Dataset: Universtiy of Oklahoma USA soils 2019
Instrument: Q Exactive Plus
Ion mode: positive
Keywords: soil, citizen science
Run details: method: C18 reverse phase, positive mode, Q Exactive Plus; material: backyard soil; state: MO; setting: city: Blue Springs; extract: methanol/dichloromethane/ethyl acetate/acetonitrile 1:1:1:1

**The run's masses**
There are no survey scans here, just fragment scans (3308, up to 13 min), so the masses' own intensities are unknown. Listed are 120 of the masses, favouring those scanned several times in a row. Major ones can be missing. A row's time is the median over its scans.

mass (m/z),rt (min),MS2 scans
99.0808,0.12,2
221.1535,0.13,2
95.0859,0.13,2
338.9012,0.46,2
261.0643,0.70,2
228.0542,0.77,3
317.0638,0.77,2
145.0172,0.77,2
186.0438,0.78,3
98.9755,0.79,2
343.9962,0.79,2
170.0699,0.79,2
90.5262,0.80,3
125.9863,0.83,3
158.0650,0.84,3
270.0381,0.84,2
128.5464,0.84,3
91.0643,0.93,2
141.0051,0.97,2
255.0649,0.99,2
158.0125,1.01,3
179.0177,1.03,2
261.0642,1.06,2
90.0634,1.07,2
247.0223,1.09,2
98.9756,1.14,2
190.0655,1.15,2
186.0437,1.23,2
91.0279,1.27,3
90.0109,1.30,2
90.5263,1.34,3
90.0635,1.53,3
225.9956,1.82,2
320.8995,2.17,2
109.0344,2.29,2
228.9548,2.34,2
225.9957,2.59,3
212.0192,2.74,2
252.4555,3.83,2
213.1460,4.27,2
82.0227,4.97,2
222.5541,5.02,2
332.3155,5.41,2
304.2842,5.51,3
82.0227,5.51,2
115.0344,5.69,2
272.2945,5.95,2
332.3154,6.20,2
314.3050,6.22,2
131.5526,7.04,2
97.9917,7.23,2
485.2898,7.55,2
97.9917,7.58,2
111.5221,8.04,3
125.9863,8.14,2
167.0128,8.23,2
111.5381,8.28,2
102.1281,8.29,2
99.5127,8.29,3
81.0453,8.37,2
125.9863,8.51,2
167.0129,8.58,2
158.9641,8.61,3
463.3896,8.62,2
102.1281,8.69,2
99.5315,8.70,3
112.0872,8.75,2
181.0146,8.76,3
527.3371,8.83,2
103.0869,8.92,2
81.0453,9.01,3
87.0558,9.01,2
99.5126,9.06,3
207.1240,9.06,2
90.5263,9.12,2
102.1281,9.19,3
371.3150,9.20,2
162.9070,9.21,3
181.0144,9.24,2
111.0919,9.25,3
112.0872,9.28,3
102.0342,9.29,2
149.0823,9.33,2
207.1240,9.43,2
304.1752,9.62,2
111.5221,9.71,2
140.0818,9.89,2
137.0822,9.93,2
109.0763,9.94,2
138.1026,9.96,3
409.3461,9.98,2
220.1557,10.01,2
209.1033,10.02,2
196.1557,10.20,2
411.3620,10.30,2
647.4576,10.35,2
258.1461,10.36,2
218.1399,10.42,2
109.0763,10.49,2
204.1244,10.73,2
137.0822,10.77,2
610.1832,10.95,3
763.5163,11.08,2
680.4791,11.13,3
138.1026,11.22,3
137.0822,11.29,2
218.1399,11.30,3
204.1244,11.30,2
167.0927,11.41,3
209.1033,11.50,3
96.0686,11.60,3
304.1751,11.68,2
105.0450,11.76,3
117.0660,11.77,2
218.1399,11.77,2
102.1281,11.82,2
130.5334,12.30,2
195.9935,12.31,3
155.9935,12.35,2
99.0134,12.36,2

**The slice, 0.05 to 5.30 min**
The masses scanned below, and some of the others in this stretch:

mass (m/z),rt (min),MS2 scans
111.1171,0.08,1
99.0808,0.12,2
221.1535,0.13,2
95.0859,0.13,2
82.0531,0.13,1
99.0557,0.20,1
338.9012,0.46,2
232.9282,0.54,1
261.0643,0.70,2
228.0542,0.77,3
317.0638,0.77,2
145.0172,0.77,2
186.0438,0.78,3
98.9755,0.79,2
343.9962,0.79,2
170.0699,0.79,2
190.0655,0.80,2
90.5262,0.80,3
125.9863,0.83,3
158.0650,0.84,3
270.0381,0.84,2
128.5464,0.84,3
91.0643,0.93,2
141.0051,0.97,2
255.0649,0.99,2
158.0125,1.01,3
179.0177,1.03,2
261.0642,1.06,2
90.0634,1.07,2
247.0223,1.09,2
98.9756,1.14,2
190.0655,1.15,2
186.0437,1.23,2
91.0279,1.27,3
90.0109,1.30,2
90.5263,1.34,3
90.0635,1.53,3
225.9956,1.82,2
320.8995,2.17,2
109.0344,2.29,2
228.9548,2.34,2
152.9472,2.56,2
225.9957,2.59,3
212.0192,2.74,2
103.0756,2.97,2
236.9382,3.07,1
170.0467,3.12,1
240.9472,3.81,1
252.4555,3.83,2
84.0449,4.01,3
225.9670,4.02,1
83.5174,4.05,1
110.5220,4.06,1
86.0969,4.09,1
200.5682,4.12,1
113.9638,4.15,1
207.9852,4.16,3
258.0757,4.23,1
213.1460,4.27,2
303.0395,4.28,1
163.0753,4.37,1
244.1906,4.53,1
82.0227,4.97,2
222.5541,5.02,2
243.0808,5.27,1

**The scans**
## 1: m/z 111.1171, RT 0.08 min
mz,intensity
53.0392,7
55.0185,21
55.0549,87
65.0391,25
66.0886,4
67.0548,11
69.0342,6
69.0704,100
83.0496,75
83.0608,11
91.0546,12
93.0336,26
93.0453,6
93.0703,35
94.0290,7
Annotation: Ion formula C8H15+; adduct and structure open.

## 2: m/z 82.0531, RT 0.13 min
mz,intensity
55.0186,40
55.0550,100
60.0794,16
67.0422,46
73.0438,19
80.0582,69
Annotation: No confident match or formula.

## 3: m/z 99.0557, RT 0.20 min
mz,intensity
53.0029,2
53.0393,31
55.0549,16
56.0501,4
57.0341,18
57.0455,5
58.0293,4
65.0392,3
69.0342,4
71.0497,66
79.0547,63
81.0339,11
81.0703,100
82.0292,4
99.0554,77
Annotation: Ion formula C4H7N2O+; adduct and structure open. Another ion of the same compound would help confirm this.

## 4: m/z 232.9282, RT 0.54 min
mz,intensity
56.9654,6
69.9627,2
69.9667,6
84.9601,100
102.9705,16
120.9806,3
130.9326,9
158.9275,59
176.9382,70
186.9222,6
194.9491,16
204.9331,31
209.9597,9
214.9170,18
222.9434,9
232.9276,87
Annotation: Reads as inorganic or metal-containing ion.

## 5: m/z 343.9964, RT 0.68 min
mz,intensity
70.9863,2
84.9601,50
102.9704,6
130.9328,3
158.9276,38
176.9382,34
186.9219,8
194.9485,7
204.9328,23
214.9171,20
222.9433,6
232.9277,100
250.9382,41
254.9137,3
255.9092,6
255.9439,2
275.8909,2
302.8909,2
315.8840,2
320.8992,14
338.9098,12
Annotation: Reads as inorganic or metal-containing ion.

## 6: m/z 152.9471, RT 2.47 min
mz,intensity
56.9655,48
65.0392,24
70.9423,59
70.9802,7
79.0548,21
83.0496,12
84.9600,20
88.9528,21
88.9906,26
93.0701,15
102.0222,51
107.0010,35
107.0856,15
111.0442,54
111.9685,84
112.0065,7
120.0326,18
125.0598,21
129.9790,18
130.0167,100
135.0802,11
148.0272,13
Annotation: Unassigned.

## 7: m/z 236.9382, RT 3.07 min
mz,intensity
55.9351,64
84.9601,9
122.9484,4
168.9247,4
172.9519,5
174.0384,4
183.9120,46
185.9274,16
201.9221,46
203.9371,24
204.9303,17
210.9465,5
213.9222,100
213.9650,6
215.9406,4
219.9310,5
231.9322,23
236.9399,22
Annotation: Reads as inorganic or metal-containing ion.

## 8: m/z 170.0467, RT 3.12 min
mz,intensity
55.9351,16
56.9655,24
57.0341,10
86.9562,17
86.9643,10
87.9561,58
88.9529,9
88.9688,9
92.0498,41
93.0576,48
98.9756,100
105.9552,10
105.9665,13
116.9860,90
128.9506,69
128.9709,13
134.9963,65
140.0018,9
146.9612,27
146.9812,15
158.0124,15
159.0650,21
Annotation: Likely calcium adduct ion: CaC4H13NO2Na+.

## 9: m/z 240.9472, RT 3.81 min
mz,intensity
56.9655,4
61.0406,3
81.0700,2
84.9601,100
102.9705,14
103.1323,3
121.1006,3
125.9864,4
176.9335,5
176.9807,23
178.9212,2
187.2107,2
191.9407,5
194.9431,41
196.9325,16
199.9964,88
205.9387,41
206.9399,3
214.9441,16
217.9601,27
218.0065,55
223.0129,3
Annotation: Reads as inorganic or metal-containing ion.

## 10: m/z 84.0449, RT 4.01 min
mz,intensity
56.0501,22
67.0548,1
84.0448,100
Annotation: Likely formula C4H5NO ([M+H]+, ion C4H6NO+).
Peaks:
m/z 84.0448 C4H6NO+ (precursor)
m/z 56.0501 C3H6N+ loss of CO

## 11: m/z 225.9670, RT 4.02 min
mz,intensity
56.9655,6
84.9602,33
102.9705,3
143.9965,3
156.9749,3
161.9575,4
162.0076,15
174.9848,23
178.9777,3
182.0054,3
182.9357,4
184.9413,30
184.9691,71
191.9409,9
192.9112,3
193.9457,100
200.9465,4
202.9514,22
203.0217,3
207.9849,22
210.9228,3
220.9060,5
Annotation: Reads as inorganic or metal-containing ion.

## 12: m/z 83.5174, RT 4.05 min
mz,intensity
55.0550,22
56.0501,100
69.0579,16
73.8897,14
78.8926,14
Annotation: Not annotated.

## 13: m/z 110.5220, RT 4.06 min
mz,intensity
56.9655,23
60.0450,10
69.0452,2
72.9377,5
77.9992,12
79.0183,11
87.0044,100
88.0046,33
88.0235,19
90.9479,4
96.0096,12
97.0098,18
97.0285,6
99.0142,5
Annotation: Unknown.

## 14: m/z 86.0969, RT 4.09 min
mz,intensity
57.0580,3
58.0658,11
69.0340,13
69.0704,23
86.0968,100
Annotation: Likely formula C5H11N ([M+H]+, ion C5H12N+).
Peaks:
m/z 86.0968 C5H12N+ (precursor)
m/z 69.0704 C5H9+ loss of NH3
m/z 58.0658 C3H8N+ loss of C2H4
Chance of each structure for C5H11N [M+H]+:
Piperidine, C1CCNCC1, p=0.41
3-methylbutan-1-imine, CC(C)CC=N, p=0.10
2-methylbutan-1-imine, CCC(C)C=N, p=0.04
not listed, p=0.45

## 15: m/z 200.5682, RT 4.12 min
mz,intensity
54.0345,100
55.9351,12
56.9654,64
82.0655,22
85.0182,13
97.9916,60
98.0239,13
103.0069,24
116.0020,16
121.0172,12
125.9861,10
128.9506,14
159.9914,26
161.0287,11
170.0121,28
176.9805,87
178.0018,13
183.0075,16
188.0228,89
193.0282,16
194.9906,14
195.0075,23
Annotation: Unassigned.

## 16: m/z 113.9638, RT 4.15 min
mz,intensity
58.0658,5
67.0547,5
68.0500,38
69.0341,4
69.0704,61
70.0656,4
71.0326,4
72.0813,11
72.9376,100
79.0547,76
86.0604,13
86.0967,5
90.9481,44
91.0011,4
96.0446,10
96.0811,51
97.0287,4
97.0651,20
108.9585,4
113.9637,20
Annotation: Likely iron adduct ion: FeC2H4NO+.

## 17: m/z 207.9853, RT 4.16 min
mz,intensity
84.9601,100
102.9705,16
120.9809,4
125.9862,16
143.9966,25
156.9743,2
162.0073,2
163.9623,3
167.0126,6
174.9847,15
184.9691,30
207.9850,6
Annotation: Reads as inorganic or metal-containing ion.

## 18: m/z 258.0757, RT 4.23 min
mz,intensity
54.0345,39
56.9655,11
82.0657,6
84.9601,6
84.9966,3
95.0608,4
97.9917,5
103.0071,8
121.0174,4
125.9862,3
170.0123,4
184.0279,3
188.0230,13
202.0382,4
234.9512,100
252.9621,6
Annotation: By mass alone: 82.0657 C5H8N+, 54.0345 C3H4N+.

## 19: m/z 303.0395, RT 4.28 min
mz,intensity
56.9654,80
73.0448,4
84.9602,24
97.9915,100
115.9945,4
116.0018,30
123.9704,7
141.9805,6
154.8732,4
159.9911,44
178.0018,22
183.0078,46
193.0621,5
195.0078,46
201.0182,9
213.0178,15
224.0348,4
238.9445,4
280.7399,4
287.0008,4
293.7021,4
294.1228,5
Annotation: Likely calcium adduct ion: CaC10H15O8+.

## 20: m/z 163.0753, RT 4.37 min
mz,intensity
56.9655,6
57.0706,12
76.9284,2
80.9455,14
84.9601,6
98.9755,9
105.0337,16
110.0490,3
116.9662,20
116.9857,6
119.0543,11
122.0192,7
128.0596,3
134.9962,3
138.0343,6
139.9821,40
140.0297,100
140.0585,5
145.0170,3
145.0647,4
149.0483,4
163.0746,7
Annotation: Best ion formula, uncertain: C10H11O2+. Some main peaks are unassigned, so the spectrum may be mixed.

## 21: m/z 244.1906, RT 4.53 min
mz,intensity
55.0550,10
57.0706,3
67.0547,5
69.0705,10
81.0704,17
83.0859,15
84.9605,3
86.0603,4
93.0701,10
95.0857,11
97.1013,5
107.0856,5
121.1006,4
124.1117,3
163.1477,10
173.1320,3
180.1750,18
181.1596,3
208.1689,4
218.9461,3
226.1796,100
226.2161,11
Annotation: Likely formula C13H25NO3 ([M+H]+, ion C13H26NO3+).

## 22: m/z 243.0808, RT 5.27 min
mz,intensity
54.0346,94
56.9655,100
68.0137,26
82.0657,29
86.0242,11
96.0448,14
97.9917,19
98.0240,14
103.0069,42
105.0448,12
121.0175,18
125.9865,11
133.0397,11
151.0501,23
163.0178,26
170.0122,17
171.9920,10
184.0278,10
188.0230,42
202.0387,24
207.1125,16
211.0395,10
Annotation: By mass alone: 105.0448 C6H5N2+, 98.0240 C4H4NO2+, 96.0448 C5H6NO+, 86.0242 C3H4NO2+, 82.0657 C5H8N+, 68.0137 C3H2NO+, 54.0346 C3H4N+.

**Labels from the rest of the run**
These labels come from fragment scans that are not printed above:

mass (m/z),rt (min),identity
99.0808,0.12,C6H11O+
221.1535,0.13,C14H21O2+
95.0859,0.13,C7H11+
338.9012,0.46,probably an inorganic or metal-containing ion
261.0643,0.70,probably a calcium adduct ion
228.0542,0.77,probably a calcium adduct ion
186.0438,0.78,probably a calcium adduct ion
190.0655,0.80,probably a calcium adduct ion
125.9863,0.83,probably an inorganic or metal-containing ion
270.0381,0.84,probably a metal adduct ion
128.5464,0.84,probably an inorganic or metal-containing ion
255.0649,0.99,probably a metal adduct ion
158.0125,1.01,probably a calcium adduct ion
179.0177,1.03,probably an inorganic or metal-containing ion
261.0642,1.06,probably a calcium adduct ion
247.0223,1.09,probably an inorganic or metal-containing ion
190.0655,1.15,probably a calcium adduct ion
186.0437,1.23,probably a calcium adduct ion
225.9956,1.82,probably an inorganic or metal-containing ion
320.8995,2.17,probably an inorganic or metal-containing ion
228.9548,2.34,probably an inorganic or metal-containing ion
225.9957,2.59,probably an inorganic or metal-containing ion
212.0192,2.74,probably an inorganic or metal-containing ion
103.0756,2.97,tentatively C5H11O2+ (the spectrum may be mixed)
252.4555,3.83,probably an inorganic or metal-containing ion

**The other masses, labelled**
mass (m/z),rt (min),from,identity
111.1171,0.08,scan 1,probably C8H15+
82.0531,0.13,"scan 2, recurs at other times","unknown (perhaps background, or a peak's tail)"
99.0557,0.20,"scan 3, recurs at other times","probably C4H7N2O+ (perhaps background, or a peak's tail)"
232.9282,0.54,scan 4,probably an inorganic or metal-containing ion
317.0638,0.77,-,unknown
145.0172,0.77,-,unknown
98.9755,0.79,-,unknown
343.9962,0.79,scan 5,probably an inorganic or metal-containing ion
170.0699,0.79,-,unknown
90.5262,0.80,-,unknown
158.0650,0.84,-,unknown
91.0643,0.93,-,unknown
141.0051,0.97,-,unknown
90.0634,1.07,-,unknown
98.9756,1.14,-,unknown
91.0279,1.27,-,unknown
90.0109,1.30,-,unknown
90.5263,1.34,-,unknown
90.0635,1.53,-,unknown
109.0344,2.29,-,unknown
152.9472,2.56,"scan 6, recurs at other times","unknown (perhaps background, or a peak's tail)"
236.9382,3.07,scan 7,probably an inorganic or metal-containing ion
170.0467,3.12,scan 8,probably a calcium adduct ion
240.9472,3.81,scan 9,probably an inorganic or metal-containing ion
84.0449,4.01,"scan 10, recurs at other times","probably C4H5NO [M+H]+ (perhaps background, or a peak's tail)"
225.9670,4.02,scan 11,probably an inorganic or metal-containing ion
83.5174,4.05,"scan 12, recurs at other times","unknown (perhaps background, or a peak's tail)"
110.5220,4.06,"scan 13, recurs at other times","unknown (perhaps background, or a peak's tail)"
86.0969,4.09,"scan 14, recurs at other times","probably C5H11N [M+H]+ (perhaps background, or a peak's tail)"
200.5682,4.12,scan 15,unknown
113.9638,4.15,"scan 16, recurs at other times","probably an iron adduct ion (perhaps background, or a peak's tail)"
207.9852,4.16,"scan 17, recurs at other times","probably an inorganic or metal-containing ion (perhaps background, or a peak's tail)"
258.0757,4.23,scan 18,unknown
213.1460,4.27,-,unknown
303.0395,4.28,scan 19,probably a calcium adduct ion
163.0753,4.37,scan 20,tentatively C10H11O2+ (the spectrum may be mixed)
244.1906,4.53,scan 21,probably C13H25NO3 [M+H]+
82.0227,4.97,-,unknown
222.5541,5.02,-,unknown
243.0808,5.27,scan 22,unknown